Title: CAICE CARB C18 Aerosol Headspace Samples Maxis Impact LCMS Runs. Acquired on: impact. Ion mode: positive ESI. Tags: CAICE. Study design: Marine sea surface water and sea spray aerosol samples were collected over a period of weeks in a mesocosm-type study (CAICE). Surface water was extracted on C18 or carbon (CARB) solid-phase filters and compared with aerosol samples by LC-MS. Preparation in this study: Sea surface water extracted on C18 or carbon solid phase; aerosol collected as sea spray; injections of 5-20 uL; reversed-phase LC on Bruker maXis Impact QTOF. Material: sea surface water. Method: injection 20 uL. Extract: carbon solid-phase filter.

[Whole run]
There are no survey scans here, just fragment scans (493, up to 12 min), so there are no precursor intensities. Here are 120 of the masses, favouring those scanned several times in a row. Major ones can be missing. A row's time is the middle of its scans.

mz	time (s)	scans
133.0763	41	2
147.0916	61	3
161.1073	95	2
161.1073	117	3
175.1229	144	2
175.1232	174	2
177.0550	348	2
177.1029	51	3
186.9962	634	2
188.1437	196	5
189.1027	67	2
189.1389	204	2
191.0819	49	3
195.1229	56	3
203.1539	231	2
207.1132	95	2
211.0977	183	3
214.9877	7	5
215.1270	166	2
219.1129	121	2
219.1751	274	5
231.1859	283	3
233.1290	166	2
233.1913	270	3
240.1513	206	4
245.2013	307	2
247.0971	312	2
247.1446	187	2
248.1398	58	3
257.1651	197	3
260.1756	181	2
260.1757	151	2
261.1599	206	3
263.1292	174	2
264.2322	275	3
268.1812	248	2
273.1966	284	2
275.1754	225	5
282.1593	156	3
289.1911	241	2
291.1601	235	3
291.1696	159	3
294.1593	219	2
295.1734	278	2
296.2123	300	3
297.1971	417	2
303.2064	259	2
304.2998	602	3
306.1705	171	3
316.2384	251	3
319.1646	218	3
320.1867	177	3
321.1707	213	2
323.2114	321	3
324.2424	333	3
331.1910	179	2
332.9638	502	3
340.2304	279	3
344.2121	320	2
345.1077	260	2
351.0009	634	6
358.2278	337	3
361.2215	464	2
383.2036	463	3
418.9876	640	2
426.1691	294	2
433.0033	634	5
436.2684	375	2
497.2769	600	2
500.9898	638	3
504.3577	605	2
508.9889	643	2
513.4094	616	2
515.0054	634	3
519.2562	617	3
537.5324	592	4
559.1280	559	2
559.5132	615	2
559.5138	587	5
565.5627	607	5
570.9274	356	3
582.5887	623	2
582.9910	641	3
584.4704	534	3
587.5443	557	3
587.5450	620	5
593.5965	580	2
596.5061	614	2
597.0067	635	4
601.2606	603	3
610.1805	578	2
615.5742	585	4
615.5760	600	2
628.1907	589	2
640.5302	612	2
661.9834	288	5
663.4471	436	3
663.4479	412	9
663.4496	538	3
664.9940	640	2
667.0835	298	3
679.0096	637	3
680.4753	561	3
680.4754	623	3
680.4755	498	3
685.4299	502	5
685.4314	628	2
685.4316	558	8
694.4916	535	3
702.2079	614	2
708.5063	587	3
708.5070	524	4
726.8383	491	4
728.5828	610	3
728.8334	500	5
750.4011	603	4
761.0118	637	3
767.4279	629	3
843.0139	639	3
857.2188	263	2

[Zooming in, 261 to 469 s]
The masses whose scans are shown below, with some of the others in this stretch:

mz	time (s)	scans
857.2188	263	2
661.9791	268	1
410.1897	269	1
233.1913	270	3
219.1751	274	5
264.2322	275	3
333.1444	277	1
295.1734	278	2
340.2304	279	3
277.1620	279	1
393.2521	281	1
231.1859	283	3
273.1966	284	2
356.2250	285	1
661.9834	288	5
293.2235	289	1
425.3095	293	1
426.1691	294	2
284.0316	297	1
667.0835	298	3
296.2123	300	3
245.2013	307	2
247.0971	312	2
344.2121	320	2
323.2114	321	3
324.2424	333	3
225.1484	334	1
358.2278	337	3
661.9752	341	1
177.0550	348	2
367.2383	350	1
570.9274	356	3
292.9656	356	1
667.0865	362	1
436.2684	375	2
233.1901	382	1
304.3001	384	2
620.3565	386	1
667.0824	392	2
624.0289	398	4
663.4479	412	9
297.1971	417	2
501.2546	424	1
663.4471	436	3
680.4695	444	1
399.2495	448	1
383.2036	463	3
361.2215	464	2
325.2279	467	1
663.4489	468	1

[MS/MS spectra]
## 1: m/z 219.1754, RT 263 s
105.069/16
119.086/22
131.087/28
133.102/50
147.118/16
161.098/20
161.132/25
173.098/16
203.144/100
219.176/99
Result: Tentative composition C15H23O+.
Assigned peaks: 105.069 = C8H9+ | 119.086 = C9H11+ | 131.087 = C10H11+ loss of C5H12O | 133.102 = C10H13+ loss of C5H10O | 147.118 = C11H15+ loss of C4H8O | 161.098 = C11H13O+ loss of C4H10 | 161.132 = C12H17+ loss of C3H6O | 203.144 = C14H19O+ loss of CH4 | 219.176 = C15H23O+ precursor

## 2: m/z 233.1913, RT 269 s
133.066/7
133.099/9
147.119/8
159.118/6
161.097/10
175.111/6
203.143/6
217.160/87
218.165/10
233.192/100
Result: C16H25O+; most likely C16H24O as [M+H]+. No structure assigned.
Assigned peaks: 133.066 = C9H9O+ | 147.119 = C11H15+ loss of C5H10O | 159.118 = C12H15+ loss of C4H10O | 161.097 = C11H13O+ loss of C5H12 | 175.111 = C12H15O+ loss of C4H10 | 203.143 = C14H19O+ loss of C2H6 | 217.160 = C15H21O+ loss of CH4 | 233.192 = C16H25O+ precursor
Chance of each structure for C16H24O [M+H]+: 0.10 1-(3,5-ditert-butylphenyl)ethanone, CC(=O)c1cc(C(C)(C)C)cc(C(C)(C)C)c1 | 0.90 none of these

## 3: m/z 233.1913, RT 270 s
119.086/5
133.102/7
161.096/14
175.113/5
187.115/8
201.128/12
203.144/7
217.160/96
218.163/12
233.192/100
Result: C16H25O+; most likely C16H24O as [M+H]+. No structure assigned.
Assigned peaks: 119.086 = C9H11+ | 133.102 = C10H13+ | 161.096 = C11H13O+ loss of C5H12 | 175.113 = C12H15O+ loss of C4H10 | 203.144 = C14H19O+ loss of C2H6 | 217.160 = C15H21O+ loss of CH4 | 233.192 = C16H25O+ precursor
Chance of each structure for C16H24O [M+H]+: 0.10 1-(3,5-ditert-butylphenyl)ethanone, CC(=O)c1cc(C(C)(C)C)cc(C(C)(C)C)c1 | 0.90 none of these

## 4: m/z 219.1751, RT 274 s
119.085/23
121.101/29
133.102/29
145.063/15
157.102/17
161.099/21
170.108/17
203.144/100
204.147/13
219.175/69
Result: Tentative composition C15H23O+. A better scan would help confirm this.
Assigned peaks: 119.085 = C9H11+ | 121.101 = C9H13+ loss of C6H10O | 133.102 = C10H13+ loss of C5H10O | 157.102 = C12H13+ | 203.144 = C14H19O+ loss of CH4 | 219.175 = C15H23O+ precursor

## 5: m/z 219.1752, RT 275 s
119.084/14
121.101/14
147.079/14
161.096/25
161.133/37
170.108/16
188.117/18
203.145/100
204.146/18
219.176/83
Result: Tentative composition C15H23O+.
Assigned peaks: 119.084 = C9H11+ | 121.101 = C9H13+ loss of C6H10O | 147.079 = C10H11O+ loss of C5H12 | 161.096 = C11H13O+ loss of C4H10 | 161.133 = C12H17+ loss of C3H6O | 203.145 = C14H19O+ loss of CH4 | 219.176 = C15H23O+ precursor

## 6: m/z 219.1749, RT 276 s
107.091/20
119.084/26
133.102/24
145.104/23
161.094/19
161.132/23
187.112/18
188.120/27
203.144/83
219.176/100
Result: The ion is C15H23O+.

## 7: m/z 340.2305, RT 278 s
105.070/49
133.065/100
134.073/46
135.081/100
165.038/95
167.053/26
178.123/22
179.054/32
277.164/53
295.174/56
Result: C19H34NO2S+; most likely C19H33NO2S as [M+H]+. No structure assigned.
Assigned peaks: 105.070 = C8H9+ | 133.065 = C9H9O+ | 135.081 = C9H11O+ | 165.038 = C9H9OS+ | 167.053 = C9H11OS+ | 178.123 = C11H16NO+ | 179.054 = C10H11OS+ | 277.164 = C17H25OS+ | 295.174 = C17H27O2S+ loss of C2H7N

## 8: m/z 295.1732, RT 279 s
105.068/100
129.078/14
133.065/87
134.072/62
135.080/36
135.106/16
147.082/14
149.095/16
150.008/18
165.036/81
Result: Unknown.

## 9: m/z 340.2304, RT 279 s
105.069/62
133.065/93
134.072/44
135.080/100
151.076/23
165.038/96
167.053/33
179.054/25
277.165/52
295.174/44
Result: C19H34NO2S+; most likely C19H33NO2S as [M+H]+. No structure assigned.
Assigned peaks: 105.069 = C8H9+ | 133.065 = C9H9O+ | 135.080 = C9H11O+ | 151.076 = C9H11O2+ | 165.038 = C9H9OS+ | 167.053 = C9H11OS+ | 179.054 = C10H11OS+ | 277.165 = C17H25OS+ | 295.174 = C17H27O2S+ loss of C2H7N

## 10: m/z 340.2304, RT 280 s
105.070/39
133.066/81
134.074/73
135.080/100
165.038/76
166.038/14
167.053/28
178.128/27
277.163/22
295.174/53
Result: C19H34NO2S+; most likely C19H33NO2S as [M+H]+. No structure assigned.
Assigned peaks: 105.070 = C8H9+ | 133.066 = C9H9O+ | 135.080 = C9H11O+ | 165.038 = C9H9OS+ | 167.053 = C9H11OS+ | 178.128 = C8H20NOS+ | 277.163 = C17H25OS+ | 295.174 = C17H27O2S+ loss of C2H7N

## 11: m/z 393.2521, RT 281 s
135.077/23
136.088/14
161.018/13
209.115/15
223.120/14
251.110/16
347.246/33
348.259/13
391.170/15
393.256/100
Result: Mass differences fit CH2O2 to 347.246.

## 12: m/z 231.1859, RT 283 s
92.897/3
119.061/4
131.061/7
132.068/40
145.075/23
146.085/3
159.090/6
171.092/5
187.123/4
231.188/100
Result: Tentatively 2-octyl-1H-benzimidazole, CCCCCCCCc1nc2ccccc2[nH]1 (C15H22N2, [M+H]+). Likely class: Benzimidazoles.
Assigned peaks: 119.061 = C7H7N2+ | 131.061 = C8H7N2+ | 145.075 = C9H9N2+ loss of C6H14 | 159.090 = C10H11N2+ loss of C5H12 | 187.123 = C12H15N2+ loss of C3H8 | 231.188 = C15H23N2+ precursor
Chance of each structure for C15H22N2 [M+H]+: 0.64 2-octyl-1H-benzimidazole, CCCCCCCCc1nc2ccccc2[nH]1 | 0.36 none of these

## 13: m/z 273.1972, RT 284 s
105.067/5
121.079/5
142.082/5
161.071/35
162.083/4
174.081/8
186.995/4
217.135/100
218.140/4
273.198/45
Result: Mass differences fit C4H8 to 217.135. Candidate ion formulas, none certain: C17H25N2O+, score 0.09; C15H30O2P+, score 0.09.

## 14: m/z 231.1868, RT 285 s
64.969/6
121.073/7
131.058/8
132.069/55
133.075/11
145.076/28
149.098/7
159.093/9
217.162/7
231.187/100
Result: Tentatively 2-octyl-1H-benzimidazole, CCCCCCCCc1nc2ccccc2[nH]1 (C15H22N2, [M+H]+). Likely class: Benzimidazoles. A better scan would help confirm this.
Assigned peaks: 133.075 = C8H9N2+ loss of C7H14 | 145.076 = C9H9N2+ loss of C6H14 | 159.093 = C10H11N2+ loss of C5H12 | 231.187 = C15H23N2+ precursor
Chance of each structure for C15H22N2 [M+H]+: 0.62 2-octyl-1H-benzimidazole, CCCCCCCCc1nc2ccccc2[nH]1 | 0.38 none of these

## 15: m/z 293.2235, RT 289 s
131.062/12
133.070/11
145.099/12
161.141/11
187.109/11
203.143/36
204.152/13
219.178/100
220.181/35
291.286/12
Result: Not annotated.

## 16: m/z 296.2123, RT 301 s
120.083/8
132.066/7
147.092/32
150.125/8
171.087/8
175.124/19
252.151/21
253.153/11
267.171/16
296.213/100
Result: Candidate ion formulas, none certain: C19H26N3+, score 0.09.

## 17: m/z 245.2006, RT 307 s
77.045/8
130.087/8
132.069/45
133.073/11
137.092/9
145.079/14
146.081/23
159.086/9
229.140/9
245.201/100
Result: Tentative composition C16H25N2+.

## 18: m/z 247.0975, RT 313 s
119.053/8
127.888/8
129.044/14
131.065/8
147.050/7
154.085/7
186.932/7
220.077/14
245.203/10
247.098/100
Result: Tentative composition C15H11N4+. A better scan would help confirm this.

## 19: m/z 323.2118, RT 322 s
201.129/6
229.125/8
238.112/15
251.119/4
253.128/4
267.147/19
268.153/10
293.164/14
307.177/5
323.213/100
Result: Tentative composition C21H27N2O+.

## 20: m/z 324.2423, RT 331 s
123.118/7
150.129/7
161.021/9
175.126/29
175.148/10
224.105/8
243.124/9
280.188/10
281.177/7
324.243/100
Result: Tentative composition C21H30N3+.

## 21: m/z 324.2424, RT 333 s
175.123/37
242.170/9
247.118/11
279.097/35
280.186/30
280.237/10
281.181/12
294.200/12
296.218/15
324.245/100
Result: [M+H]+ of C21H29N3, probably 4-[4-(diethylamino)benzenecarboximidoyl]-N,N-diethylaniline, CCN(CC)c1ccc(C(=N)c2ccc(N(CC)CC)cc2)cc1.

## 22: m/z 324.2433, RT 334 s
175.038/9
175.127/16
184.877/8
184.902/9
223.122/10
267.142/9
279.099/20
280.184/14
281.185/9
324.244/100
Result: Tentative composition C21H30N3+.

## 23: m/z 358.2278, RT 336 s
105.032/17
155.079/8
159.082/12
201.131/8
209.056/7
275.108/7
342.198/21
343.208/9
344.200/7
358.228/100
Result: Tentative composition C24H28N3+.

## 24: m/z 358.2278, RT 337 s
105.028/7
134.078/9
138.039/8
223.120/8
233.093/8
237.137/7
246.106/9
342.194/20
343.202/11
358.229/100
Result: Tentative composition C24H28N3+.

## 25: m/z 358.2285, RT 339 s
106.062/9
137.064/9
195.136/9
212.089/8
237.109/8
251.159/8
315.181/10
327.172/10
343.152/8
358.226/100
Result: Tentative composition C24H28N3+. A better scan would help confirm this.

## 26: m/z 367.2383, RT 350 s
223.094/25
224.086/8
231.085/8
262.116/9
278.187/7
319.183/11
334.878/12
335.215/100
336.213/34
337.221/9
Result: Tentative composition C23H31N2O2+.
Assigned peaks: 278.187 = C20H24N+ loss of C3H7NO2 | 319.183 = C21H23N2O+ | 335.215 = C22H27N2O+ loss of CH4O

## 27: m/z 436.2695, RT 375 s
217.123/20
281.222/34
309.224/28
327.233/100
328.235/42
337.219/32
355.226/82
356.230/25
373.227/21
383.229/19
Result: Tentative composition C24H38NO6+.
Assigned peaks: 217.123 = C14H17O2+ | 327.233 = C22H31O2+ | 337.219 = C23H29O2+ | 355.226 = C23H31O3+

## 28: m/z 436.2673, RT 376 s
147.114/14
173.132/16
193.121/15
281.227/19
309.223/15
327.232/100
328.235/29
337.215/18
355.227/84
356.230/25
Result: Tentative composition C24H38NO6+.
Assigned peaks: 173.132 = C13H17+ | 193.121 = C12H17O2+ | 281.227 = C21H29+ | 309.223 = C22H29O+ | 327.232 = C22H31O2+ | 337.215 = C23H29O2+ | 355.227 = C23H31O3+

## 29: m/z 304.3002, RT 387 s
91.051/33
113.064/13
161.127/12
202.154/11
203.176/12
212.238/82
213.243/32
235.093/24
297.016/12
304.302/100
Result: The ion is C21H38N+. Some main peaks are unassigned, so the spectrum may be mixed.

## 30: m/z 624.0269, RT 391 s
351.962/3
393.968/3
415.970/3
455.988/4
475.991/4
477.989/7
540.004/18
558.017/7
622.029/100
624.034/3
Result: Likely inorganic or metal-containing ion. A better scan would help confirm this.

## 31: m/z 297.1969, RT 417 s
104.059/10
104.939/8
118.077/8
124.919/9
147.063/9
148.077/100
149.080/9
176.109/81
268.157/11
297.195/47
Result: C19H25N2O+; most likely C19H24N2O as [M+H]+. No structure assigned.
Assigned peaks: 148.077 = C9H10NO+ | 176.109 = C11H14NO+ | 297.195 = C19H25N2O+ precursor

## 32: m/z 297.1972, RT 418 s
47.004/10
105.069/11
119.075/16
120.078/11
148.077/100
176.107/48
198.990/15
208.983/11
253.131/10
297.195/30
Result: Tentative composition C19H25N2O+.
Assigned peaks: 105.069 = C8H9+ | 148.077 = C9H10NO+ | 176.107 = C11H14NO+ | 253.131 = C16H17N2O+ loss of C3H8 | 297.195 = C19H25N2O+ precursor

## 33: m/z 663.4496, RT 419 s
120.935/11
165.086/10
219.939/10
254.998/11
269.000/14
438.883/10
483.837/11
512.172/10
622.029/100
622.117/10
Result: Tentative composition C42H64O4P+. This ion alone may not settle the call. Some main peaks are unassigned, so the spectrum may be mixed.

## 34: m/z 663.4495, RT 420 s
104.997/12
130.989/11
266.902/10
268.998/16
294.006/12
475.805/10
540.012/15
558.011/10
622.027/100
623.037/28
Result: Tentative composition C42H64O4P+. This ion alone may not settle the call. Some main peaks are unassigned, so the spectrum may be mixed.

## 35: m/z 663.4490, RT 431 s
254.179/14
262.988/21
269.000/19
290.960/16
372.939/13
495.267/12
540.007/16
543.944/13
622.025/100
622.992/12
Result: Tentative composition C42H64O4P+. This ion alone may not settle the call. Some main peaks are unassigned, so the spectrum may be mixed.

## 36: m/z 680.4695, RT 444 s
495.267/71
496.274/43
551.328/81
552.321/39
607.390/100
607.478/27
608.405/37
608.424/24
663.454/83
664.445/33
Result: Tentative composition C42H67NO4P+. A better scan would help confirm this.
Assigned peaks: 495.267 = C30H40O4P+ | 551.328 = C34H48O4P+ | 552.321 = C33H47NO4P+ | 607.390 = C38H56O4P+ loss of C4H11N | 608.424 = C38H59NO3P+ loss of C4H8O | 663.454 = C42H64O4P+ loss of NH3 | 664.445 = C41H63NO4P+ loss of CH4

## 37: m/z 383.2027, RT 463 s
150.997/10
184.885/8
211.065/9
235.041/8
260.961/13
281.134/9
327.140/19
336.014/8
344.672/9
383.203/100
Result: Tentatively Tributyl citrate, CCCCOC(=O)CC(O)(CC(=O)OCCCC)C(=O)OCCCC (C18H32O7, [M+Na]+).

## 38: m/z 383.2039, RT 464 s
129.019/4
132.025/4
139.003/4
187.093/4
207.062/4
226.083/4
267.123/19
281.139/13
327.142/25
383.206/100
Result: Tentatively Tributyl citrate, CCCCOC(=O)CC(O)(CC(=O)OCCCC)C(=O)OCCCC (C18H32O7, [M+Na]+).
Assigned peaks: 129.019 = C5H5O4+ | 187.093 = C7H16NaO4+ | 207.062 = C9H12NaO4+ | 267.123 = C12H20NaO5+ | 327.142 = C14H24NaO7+ loss of C4H8 | 383.206 = C18H32NaO7+ precursor
Chance of each structure for C18H32O7 [M+Na]+: 0.61 Tributyl citrate, CCCCOC(=O)CC(O)(CC(=O)OCCCC)C(=O)OCCCC | 0.03 C#CCOCCOCCOCCOCCOCCC(=O)OC(C)(C)C | 0.03 tris(2-methylpropyl) 2-hydroxypropane-1,2,3-tricarboxylate, CC(C)COC(=O)CC(O)(CC(=O)OCC(C)C)C(=O)OCC(C)C | 0.33 none of these

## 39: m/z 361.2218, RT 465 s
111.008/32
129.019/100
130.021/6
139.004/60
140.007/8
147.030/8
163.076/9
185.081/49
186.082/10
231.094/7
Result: Comes out with scan 37, and together they fit one molecule, C18H32O7, as [M+Na]+ there and [M+H]+ here. [M+H]+ of C18H32O7, probably Tributyl citrate, CCCCOC(=O)CC(O)(CC(=O)OCCCC)C(=O)OCCCC. Likely class: Carboxylic acids and derivatives.
Assigned peaks: 111.008 = C5H3O3+ | 129.019 = C5H5O4+ | 147.030 = C5H7O5+ | 163.076 = C10H11O2+ | 185.081 = C9H13O4+
Chance of each structure for C18H32O7 [M+H]+: 0.75 Tributyl citrate, CCCCOC(=O)CC(O)(CC(=O)OCCCC)C(=O)OCCCC | 0.05 dibutyl 2-(1-butylperoxyethenyl)-2-hydroxybutanedioate, C=C(OOCCCC)C(O)(CC(=O)OCCCC)C(=O)OCCCC | 0.04 tris(2-methylpropyl) 2-hydroxypropane-1,2,3-tricarboxylate, CC(C)COC(=O)CC(O)(CC(=O)OCC(C)C)C(=O)OCC(C)C | 0.16 none of these

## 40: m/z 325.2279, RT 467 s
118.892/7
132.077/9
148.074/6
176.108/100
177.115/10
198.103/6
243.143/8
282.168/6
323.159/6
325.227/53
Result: Tentative composition C21H29N2O+.
Assigned peaks: 176.108 = C11H14NO+ | 325.227 = C21H29N2O+ precursor

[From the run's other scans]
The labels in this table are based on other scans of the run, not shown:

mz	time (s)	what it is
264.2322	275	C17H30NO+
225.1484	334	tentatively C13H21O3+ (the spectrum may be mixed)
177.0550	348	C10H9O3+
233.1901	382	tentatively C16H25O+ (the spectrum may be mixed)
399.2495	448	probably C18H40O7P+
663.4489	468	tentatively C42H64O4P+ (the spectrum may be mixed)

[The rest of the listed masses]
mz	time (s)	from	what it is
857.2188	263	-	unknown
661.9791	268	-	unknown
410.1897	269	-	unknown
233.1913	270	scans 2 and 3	probably C16H24O [M+H]+
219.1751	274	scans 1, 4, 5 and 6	tentatively C15H23O+
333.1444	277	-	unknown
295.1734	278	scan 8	unknown
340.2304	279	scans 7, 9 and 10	probably C19H33NO2S [M+H]+
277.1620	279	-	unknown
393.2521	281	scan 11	unknown
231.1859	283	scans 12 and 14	tentatively 2-octyl-1H-benzimidazole, C15H22N2 [M+H]+
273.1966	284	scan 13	unknown
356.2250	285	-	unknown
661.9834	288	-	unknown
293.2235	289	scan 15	unknown
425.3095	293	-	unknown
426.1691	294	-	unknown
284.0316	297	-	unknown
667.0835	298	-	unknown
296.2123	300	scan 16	unknown
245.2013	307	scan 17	tentatively C16H25N2+
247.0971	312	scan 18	tentatively C15H11N4+
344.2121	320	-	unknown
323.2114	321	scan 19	tentatively C21H27N2O+
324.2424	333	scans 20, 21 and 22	likely 4-[4-(diethylamino)benzenecarboximidoyl]-N,N-diethylaniline, C21H29N3 [M+H]+, usually a lab contaminant
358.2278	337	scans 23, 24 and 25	tentatively C24H28N3+
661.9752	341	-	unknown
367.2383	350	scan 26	tentatively C23H31N2O2+
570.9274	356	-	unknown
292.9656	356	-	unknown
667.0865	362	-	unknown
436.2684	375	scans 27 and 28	tentatively C24H38NO6+
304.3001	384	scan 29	probably C21H38N+ (the spectrum may be mixed)
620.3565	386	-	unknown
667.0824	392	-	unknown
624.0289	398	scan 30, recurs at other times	probably an inorganic or metal-containing ion (perhaps background, or a peak's tail)
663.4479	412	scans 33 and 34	tentatively C42H64O4P+ (the spectrum may be mixed)
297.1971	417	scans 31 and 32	probably C19H24N2O [M+H]+
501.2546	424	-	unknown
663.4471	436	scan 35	tentatively C42H64O4P+ (the spectrum may be mixed)
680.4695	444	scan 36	tentatively C42H67NO4P+
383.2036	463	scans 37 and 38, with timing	probably [M+Na]+ of the molecule that gives 361.2215 (likely Tributyl citrate), usually a lab contaminant
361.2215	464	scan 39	likely Tributyl citrate, C18H32O7 [M+H]+, usually a lab contaminant
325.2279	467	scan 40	tentatively C21H29N2O+

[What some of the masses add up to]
- At 464 s, 2 masses probably come from one molecule, likely Tributyl citrate (C18H32O7), usually a lab contaminant: 361.2215 [M+H]+ and 383.2036 [M+Na]+.